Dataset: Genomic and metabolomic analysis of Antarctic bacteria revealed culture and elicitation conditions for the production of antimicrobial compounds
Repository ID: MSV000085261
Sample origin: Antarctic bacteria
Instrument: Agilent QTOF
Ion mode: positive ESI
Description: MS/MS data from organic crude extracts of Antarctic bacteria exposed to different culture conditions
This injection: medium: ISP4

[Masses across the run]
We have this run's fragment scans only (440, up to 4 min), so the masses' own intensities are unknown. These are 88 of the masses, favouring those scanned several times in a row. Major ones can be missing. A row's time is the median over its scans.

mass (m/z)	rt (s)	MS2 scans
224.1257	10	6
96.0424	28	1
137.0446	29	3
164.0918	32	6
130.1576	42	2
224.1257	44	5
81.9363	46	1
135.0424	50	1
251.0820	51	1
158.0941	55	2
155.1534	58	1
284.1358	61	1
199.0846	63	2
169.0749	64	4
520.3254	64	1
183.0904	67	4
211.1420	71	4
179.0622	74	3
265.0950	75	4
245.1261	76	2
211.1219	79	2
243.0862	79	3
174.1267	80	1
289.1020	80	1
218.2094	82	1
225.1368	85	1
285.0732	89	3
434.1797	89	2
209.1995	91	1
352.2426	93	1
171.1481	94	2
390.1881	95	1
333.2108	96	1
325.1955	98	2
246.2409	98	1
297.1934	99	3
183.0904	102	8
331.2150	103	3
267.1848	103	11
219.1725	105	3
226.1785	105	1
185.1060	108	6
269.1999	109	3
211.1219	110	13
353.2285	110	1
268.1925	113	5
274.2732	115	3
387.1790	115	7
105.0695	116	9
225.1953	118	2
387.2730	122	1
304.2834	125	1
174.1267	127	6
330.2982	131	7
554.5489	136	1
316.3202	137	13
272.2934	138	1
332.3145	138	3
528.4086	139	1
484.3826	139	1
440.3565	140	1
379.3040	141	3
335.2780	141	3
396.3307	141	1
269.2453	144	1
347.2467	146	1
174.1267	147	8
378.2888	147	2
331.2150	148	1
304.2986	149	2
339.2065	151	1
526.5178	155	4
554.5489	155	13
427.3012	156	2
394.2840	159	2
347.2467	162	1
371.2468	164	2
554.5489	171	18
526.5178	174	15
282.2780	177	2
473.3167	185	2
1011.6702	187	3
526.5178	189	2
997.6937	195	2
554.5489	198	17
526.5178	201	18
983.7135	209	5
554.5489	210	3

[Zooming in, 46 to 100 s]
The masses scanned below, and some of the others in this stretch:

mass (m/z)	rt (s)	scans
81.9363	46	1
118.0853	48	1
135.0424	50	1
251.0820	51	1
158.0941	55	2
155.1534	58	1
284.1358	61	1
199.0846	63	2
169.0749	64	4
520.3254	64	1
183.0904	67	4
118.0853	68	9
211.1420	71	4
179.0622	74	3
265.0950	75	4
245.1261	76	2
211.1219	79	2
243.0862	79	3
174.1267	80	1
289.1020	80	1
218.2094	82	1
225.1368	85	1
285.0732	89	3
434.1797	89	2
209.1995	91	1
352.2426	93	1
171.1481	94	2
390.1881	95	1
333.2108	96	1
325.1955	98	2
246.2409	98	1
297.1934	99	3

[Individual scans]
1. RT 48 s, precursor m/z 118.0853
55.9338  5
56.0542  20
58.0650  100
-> The ion is C5H12NO2+. (p = 0.92).
Assigned peaks:
  58.0650 = C3H8N+ loss of C2H4O2

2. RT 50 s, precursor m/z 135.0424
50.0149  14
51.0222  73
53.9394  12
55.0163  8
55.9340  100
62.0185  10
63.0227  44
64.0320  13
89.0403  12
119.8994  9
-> Ion formula probably C8H7O2+. (p = 0.51).
Assigned peaks:
  63.0227 = C5H3+ loss of C3H4O2
  55.0163 = C3H3O+ loss of C5H4O
  51.0222 = C4H3+ loss of C4H4O2

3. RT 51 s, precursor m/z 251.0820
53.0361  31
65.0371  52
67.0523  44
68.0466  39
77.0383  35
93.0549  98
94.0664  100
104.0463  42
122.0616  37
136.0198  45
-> Small ions: 94.0664 C6H8N+. No confident formula. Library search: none.

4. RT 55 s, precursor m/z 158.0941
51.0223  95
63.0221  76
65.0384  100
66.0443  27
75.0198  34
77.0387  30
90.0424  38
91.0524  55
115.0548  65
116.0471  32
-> Losses from the precursor: C3H6 to 116.0471. Small ions: 77.0387 C6H5+, 65.0384 C5H5+. No confident formula. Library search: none.

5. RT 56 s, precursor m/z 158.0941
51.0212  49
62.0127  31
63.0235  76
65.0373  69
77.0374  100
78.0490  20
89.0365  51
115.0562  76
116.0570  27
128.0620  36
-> Small ions: 63.0235 C5H3+. No confident formula. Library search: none.

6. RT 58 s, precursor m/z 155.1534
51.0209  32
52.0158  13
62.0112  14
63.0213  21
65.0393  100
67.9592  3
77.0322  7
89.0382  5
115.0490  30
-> The ion is C9H19N2+. This scan alone may not settle the call. (p = 0.94).
Assigned peaks:
  65.0393 = C5H5+
  63.0213 = C5H3+

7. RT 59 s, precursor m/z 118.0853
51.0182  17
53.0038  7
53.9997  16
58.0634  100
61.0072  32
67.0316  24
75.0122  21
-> Ion formula probably C5H12NO2+.

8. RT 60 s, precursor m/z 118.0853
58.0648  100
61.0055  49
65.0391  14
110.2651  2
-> The ion is C5H12NO2+. (p = 1.00).
Assigned peaks:
  65.0391 = C5H5+ loss of 2 H2O + NH3
  58.0648 = C3H8N+ loss of C2H4O2

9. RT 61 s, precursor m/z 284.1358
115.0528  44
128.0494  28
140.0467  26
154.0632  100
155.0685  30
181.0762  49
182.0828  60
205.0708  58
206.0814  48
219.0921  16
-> Ion C16H18N3O2+, likely [M+H]+ of C16H17N3O2; structure open. (p = 0.78). Likely class: Harmala alkaloids.
Assigned peaks:
  219.0921 = C15H11N2+
  181.0762 = C12H9N2+
  154.0632 = C11H8N+
  128.0494 = C9H6N+
  115.0528 = C9H7+

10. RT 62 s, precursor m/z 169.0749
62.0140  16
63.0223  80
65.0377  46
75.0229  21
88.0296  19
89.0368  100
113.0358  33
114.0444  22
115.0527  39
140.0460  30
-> [M+H]+ of C11H8N2; best candidate, uncertain: Norharman, c1ccc2c(c1)[nH]c1cnccc12. (p = 0.53).
Possible structures for C11H8N2 [M+H]+ (probability):
  0.53 Norharman, c1ccc2c(c1)[nH]c1cnccc12
  0.04 C1=Cc2c[nH]c3cccc(c23)C=N1
  0.43 not listed
Assigned peaks:
  115.0527 = C9H7+ loss of C2H2N2
  89.0368 = C7H5+ loss of C4H4N2
  65.0377 = C5H5+
  63.0223 = C5H3+

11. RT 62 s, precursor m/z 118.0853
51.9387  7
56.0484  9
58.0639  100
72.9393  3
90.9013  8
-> The ion is C5H12NO2+. (p = 0.90).
Assigned peaks:
  58.0639 = C3H8N+ loss of C2H4O2
  56.0484 = C3H6N+ loss of C2H6O2

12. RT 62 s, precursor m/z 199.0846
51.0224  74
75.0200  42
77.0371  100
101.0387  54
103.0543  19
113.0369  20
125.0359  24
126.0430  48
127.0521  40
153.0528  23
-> Ion formula probably C12H11N2O+. (p = 0.58).
Assigned peaks:
  113.0369 = C9H5+ loss of C3H6N2O
  103.0543 = C8H7+ loss of C4H4N2O
  101.0387 = C8H5+ loss of C4H6N2O
  77.0371 = C6H5+
  51.0224 = C4H3+

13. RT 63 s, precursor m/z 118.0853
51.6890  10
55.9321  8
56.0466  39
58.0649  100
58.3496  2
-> The ion is C5H12NO2+. (p = 0.92).
Assigned peaks:
  58.0649 = C3H8N+ loss of C2H4O2

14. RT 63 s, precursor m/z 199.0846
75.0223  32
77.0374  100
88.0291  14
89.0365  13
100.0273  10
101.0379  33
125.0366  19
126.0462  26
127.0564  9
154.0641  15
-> Ion C12H11N2O+, likely [M+H]+ of C12H10N2O; structure open. (p = 0.96).
Assigned peaks:
  154.0641 = C11H8N+ loss of CH3NO
  101.0379 = C8H5+ loss of C4H6N2O
  77.0374 = C6H5+

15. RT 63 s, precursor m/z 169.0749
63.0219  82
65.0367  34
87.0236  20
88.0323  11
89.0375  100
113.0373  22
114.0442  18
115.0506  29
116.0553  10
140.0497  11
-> [M+H]+ of C11H8N2; best candidate, uncertain: Norharman, c1ccc2c(c1)[nH]c1cnccc12. (p = 0.53).
Possible structures for C11H8N2 [M+H]+ (probability):
  0.53 Norharman, c1ccc2c(c1)[nH]c1cnccc12
  0.04 C1=Cc2c[nH]c3cccc(c23)C=N1
  0.43 not listed
Assigned peaks:
  140.0497 = C10H6N+ loss of CH3N
  113.0373 = C9H5+ loss of C2H4N2
  89.0375 = C7H5+ loss of C4H4N2
  63.0219 = C5H3+

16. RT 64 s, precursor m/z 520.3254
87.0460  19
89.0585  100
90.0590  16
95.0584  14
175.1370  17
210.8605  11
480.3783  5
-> [M+NH4]+ of C22H46O12, probably undecaethylene glycol, OCCOCCOCCOCCOCCOCCOCCOCCOCCOCCOCCO. This scan alone may not settle the call. (p = 0.78).
Possible structures for C22H46O12 [M+NH4]+ (probability):
  0.78 undecaethylene glycol, OCCOCCOCCOCCOCCOCCOCCOCCOCCOCCOCCO
  0.22 not listed
Assigned peaks:
  89.0585 = C4H9O2+ from *CCOCCO

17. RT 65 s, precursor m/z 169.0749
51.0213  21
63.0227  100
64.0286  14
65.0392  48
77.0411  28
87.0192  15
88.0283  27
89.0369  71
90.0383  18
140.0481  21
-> [M+H]+ of C11H8N2; best candidate, uncertain: Norharman, c1ccc2c(c1)[nH]c1cnccc12. (p = 0.53).
Possible structures for C11H8N2 [M+H]+ (probability):
  0.53 Norharman, c1ccc2c(c1)[nH]c1cnccc12
  0.04 C1=Cc2c[nH]c3cccc(c23)C=N1
  0.43 not listed
Assigned peaks:
  140.0481 = C10H6N+ loss of CH3N
  89.0369 = C7H5+ loss of C4H4N2
  65.0392 = C5H5+
  63.0227 = C5H3+
  51.0213 = C4H3+

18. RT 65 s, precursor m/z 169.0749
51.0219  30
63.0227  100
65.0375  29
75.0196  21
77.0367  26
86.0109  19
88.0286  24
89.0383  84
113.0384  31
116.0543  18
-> [M+H]+ of C11H8N2; best candidate, uncertain: Norharman, c1ccc2c(c1)[nH]c1cnccc12. (p = 0.52).
Possible structures for C11H8N2 [M+H]+ (probability):
  0.52 Norharman, c1ccc2c(c1)[nH]c1cnccc12
  0.04 C1=Cc2c[nH]c3cccc(c23)C=N1
  0.44 not listed
Assigned peaks:
  113.0384 = C9H5+ loss of C2H4N2
  89.0383 = C7H5+ loss of C4H4N2
  77.0367 = C6H5+ loss of C5H4N2
  65.0375 = C5H5+
  63.0227 = C5H3+
  51.0219 = C4H3+

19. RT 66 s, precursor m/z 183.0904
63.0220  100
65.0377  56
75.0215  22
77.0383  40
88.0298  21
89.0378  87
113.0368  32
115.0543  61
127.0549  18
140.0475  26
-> [M+H]+ of C12H10N2; best candidate, uncertain: Harman, Cc1nccc2c1[nH]c1ccccc12. (p = 0.54).
Possible structures for C12H10N2 [M+H]+ (probability):
  0.54 Harman, Cc1nccc2c1[nH]c1ccccc12
  0.03 Marinoquinoline A, Cc1nc2ccccc2c2cc[nH]c12
  0.43 not listed
Assigned peaks:
  140.0475 = C10H6N+ loss of C2H5N
  127.0549 = C10H7+ loss of C2H4N2
  115.0543 = C9H7+ loss of C3H4N2
  113.0368 = C9H5+ loss of C3H6N2
  89.0378 = C7H5+ loss of C5H6N2
  77.0383 = C6H5+
  65.0377 = C5H5+
  63.0220 = C5H3+

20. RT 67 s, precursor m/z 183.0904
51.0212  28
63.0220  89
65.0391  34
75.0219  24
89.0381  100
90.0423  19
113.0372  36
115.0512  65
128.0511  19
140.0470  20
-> Ion C12H11N2+, likely [M+H]+ of C12H10N2; structure open. This scan alone may not settle the call. (p = 0.86).
Assigned peaks:
  113.0372 = C9H5+ loss of C3H6N2
  89.0381 = C7H5+ loss of C5H6N2
  65.0391 = C5H5+
  63.0220 = C5H3+
  51.0212 = C4H3+

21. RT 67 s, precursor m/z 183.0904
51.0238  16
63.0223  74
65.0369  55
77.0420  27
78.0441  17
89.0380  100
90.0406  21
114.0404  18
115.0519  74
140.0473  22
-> Ion C12H11N2+, likely [M+H]+ of C12H10N2; structure open. This scan alone may not settle the call. (p = 0.91).
Assigned peaks:
  89.0380 = C7H5+ loss of C5H6N2
  65.0369 = C5H5+
  63.0223 = C5H3+
  51.0238 = C4H3+

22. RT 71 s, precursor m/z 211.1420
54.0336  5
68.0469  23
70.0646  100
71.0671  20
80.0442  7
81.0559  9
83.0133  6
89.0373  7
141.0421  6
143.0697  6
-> Ion C11H19N2O2+, likely [M+H]+ of C11H18N2O2; structure open. (p = 0.94).
Possible structures for C11H18N2O2 [M+H]+ (probability):
  0.49 Cyclo(proline-leucine), CC(C)CC1NC(=O)C2CCCN2C1=O
  0.51 not listed
Assigned peaks:
  89.0373 = C7H5+
  83.0133 = C4H3O2+
  70.0646 = C4H8N+
  54.0336 = C3H4N+

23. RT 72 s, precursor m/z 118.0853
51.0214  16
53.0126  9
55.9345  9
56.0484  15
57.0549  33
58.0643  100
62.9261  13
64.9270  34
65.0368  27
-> The ion is C5H12NO2+. (p = 1.00). Likely class: Carboxylic acids and derivatives.
Assigned peaks:
  65.0368 = C5H5+ loss of 2 H2O + NH3
  58.0643 = C3H8N+ loss of C2H4O2
  56.0484 = C3H6N+ loss of C2H6O2
  51.0214 = C4H3+

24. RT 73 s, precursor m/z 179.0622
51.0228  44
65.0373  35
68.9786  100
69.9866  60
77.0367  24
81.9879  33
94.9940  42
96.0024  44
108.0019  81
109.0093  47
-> [M+H]+ of C9H10N2S; best candidate, uncertain: N,N-dimethyl-1,3-benzothiazol-2-amine, CN(C)c1nc2ccccc2s1. (p = 0.58).
Possible structures for C9H10N2S [M+H]+ (probability):
  0.58 N,N-dimethyl-1,3-benzothiazol-2-amine, CN(C)c1nc2ccccc2s1
  0.42 not listed
Assigned peaks:
  109.0093 = C6H5S+ loss of C3H6N2
  94.9940 = C5H3S+ loss of C4H8N2
  77.0367 = C6H5+
  68.9786 = C3HS+
  65.0373 = C5H5+
  51.0228 = C4H3+

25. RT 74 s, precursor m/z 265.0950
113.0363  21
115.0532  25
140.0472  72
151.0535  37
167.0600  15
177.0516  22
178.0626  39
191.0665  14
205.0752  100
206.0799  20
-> Ion C16H13N2O2+, likely [M+H]+ of C16H12N2O2; structure open. Some main peaks are unassigned, so the spectrum may be mixed.

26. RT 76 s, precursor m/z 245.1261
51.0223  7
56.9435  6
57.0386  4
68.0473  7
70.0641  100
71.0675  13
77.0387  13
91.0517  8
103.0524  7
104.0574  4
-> Tentatively cyclo(L-Phe-D-Pro), O=C1NC(Cc2ccccc2)C(=O)N2CCCC12 or a related isomer (C14H16N2O2, [M+H]+). (p = 0.69).
Assigned peaks:
  103.0524 = C8H7+
  77.0387 = C6H5+
  70.0641 = C4H8N+
  51.0223 = C4H3+

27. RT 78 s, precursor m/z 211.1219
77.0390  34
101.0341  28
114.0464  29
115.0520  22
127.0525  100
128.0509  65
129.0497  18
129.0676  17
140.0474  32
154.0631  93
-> Ion C14H15N2+, likely [M+H]+ of C14H14N2; structure open. This scan alone may not settle the call. (p = 0.72).
Assigned peaks:
  154.0631 = C11H8N+ loss of C3H7N
  140.0474 = C10H6N+ loss of C4H9N
  127.0525 = C10H7+ loss of C4H8N2
  77.0390 = C6H5+

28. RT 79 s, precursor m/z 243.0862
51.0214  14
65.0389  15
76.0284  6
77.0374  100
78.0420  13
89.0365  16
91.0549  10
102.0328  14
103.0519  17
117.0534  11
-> Formula C12H10N4O2, ion [M+H]+. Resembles lumichrome (n1c2cc(C)c(C)cc2nc2c(=O)[nH]c(=O)[nH]c12) but not peak for peak; possibly an isomer.
Assigned peaks:
  102.0328 = C7H4N+
  91.0549 = C7H7+
  77.0374 = C6H5+
  65.0389 = C5H5+
  51.0214 = C4H3+

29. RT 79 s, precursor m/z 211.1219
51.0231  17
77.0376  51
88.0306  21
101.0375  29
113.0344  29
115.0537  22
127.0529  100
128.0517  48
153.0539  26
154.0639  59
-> Ion C14H15N2+, likely [M+H]+ of C14H14N2; structure open. (p = 0.93).
Possible structures for C14H14N2 [M+H]+ (probability):
  0.41 1-propyl-9H-pyrido[3,4-b]indole, CCCc1nccc2c1[nH]c1ccccc12
  0.59 not listed
Assigned peaks:
  154.0639 = C11H8N+ loss of C3H7N
  127.0529 = C10H7+ loss of C4H8N2
  115.0537 = C9H7+ loss of C5H8N2
  101.0375 = C8H5+
  77.0376 = C6H5+
  51.0231 = C4H3+

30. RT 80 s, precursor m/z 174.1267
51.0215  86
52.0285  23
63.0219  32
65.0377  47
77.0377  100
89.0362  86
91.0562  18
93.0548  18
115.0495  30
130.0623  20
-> [M+H]+ of C12H15N; best candidate, uncertain: 2,2,4-Trimethyl-1,2-dihydroquinoline, CC1=CC(C)(C)Nc2ccccc21. (p = 0.55).
Possible structures for C12H15N [M+H]+ (probability):
  0.55 2,2,4-Trimethyl-1,2-dihydroquinoline, CC1=CC(C)(C)Nc2ccccc21
  0.45 not listed
Assigned peaks:
  77.0377 = C6H5+ loss of C6H11N
  65.0377 = C5H5+
  63.0219 = C5H3+
  51.0215 = C4H3+

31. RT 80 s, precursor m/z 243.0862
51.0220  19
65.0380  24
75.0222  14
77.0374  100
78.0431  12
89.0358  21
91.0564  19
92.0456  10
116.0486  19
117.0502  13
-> C12H10N4O2, [M+H]+: lumichrome or an isomer (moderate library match). Cc1cc2nc3[nH]c(=O)[nH]c(=O)c3nc2cc1C.
Assigned peaks:
  116.0486 = C8H6N+
  89.0358 = C2H5N2O2+
  77.0374 = C6H5+
  65.0380 = C5H5+
  51.0220 = C4H3+

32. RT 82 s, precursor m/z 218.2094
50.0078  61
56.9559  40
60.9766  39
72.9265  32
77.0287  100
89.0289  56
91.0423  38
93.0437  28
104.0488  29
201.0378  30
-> Ion formula probably C12H28NO2+. This scan alone may not settle the call. Some main peaks are unassigned, so the spectrum may be mixed.

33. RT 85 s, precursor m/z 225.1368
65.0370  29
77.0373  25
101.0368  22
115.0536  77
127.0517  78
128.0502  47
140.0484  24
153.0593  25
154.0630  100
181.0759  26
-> Ion C15H17N2+, likely [M+H]+ of C15H16N2; structure open. (p = 0.81).
Possible structures for C15H16N2 [M+H]+ (probability):
  0.23 1-butyl-9H-pyrido[3,4-b]indole, CCCCc1nccc2c1[nH]c1ccccc12
  0.17 1-(2-methylpropyl)-9H-pyrido[3,4-b]indole, CC(C)Cc1nccc2c1[nH]c1ccccc12
  0.60 not listed
Assigned peaks:
  181.0759 = C12H9N2+ loss of C3H8
  154.0630 = C11H8N+ loss of C4H9N
  140.0484 = C10H6N+ loss of C5H11N
  128.0502 = C9H6N+ loss of C6H11N
  115.0536 = C9H7+
  101.0368 = C8H5+
  77.0373 = C6H5+
  65.0370 = C5H5+

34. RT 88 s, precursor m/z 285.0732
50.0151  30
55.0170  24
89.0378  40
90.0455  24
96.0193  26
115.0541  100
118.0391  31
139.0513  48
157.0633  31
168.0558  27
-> Ion C16H13O5+, likely [M+H]+ of C16H12O5; structure open. (p = 0.96).
Possible structures for C16H12O5 [M+H]+ (probability):
  0.26 Glycitein, COc1cc2c(=O)c(-c3ccc(O)cc3)coc2cc1O
  0.74 not listed
Assigned peaks:
  157.0633 = C11H9O+
  115.0541 = C9H7+
  89.0378 = C7H5+
  55.0170 = C3H3O+

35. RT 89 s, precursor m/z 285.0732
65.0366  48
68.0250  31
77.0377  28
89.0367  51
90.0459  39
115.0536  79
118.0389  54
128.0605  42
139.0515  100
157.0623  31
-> The ion is C16H13O5+. This scan alone may not settle the call. Some main peaks are unassigned, so the spectrum may be mixed.

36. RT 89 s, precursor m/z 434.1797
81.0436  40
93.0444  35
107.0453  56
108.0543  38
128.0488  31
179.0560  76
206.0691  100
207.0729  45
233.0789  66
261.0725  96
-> No confident formula. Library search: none.

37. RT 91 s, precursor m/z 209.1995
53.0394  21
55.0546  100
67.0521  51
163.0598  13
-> Ion formula probably C13H25N2+. (p = 0.53).
Assigned peaks:
  55.0546 = C4H7+
  53.0394 = C4H5+

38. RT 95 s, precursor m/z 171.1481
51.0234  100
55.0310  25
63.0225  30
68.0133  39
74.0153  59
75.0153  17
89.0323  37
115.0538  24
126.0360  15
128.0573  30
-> Ion formula probably C9H19N2O+. This scan alone may not settle the call.

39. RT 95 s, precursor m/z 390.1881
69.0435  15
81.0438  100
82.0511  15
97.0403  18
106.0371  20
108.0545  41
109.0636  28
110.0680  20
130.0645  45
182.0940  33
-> [M+H]+ of C22H23N5O2, probably Roquefortine C, C=CC(C)(C)C12Cc3c(O)nc(Cc4c[nH]cn4)c(=O)n3C1Nc1ccccc12. (p = 0.77).
Possible structures for C22H23N5O2 [M+H]+ (probability):
  0.77 Roquefortine C, C=CC(C)(C)C12Cc3c(O)nc(Cc4c[nH]cn4)c(=O)n3C1Nc1ccccc12
  0.23 not listed
Assigned peaks:
  182.0940 = C13H12N+
  130.0645 = C9H8N+
  109.0636 = C7H9O+
  108.0545 = C5H6N3+
  97.0403 = C4H5N2O+
  81.0438 = C4H5N2+ from *Cc1c[nH]cn1
  69.0435 = C3H5N2+

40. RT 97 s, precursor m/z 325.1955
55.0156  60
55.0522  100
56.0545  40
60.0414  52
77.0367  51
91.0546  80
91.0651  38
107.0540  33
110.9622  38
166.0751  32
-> Small ions: 91.0546 C7H7+. No confident formula. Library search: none.

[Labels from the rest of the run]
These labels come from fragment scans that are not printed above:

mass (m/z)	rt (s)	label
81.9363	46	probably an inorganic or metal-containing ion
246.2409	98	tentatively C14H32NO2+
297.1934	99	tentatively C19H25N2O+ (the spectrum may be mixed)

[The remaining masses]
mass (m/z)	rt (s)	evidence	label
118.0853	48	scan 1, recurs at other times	C5H12NO2+ (perhaps background, or a peak's tail)
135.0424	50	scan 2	tentatively C8H7O2+
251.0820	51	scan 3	not assigned
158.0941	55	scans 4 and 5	not assigned
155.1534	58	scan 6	probably C9H19N2+
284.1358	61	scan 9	probably C16H17N3O2 [M+H]+
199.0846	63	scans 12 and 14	probably C12H10N2O [M+H]+
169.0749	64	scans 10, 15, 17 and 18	tentatively Norharman, C11H8N2 [M+H]+
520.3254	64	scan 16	likely undecaethylene glycol, C22H46O12 [M+NH4]+, usually a lab contaminant
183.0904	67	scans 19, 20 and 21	tentatively Harman, C12H10N2 [M+H]+
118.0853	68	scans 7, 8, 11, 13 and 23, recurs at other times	tentatively C5H12NO2+ (perhaps background, or a peak's tail)
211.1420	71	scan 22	probably C11H18N2O2 [M+H]+
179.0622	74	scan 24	tentatively N,N-dimethyl-1,3-benzothiazol-2-amine, C9H10N2S [M+H]+, usually a lab contaminant
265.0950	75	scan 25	probably C16H12N2O2 [M+H]+ (the spectrum may be mixed)
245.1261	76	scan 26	tentatively cyclo(L-Phe-D-Pro) or an isomer, C14H16N2O2 [M+H]+
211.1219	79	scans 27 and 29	probably C14H14N2 [M+H]+
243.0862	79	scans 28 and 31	tentatively lumichrome or an isomer, C12H10N4O2 [M+H]+
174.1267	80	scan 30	tentatively 2,2,4-Trimethyl-1,2-dihydroquinoline, C12H15N [M+H]+, usually a lab contaminant
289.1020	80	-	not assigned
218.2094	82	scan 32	tentatively C12H28NO2+ (the spectrum may be mixed)
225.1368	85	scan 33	probably C15H16N2 [M+H]+
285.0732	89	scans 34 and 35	probably C16H12O5 [M+H]+
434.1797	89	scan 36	not assigned
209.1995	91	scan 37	tentatively C13H25N2+
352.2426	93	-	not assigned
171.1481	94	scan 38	tentatively C9H19N2O+
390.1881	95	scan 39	likely Roquefortine C, C22H23N5O2 [M+H]+
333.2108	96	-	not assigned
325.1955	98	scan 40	not assigned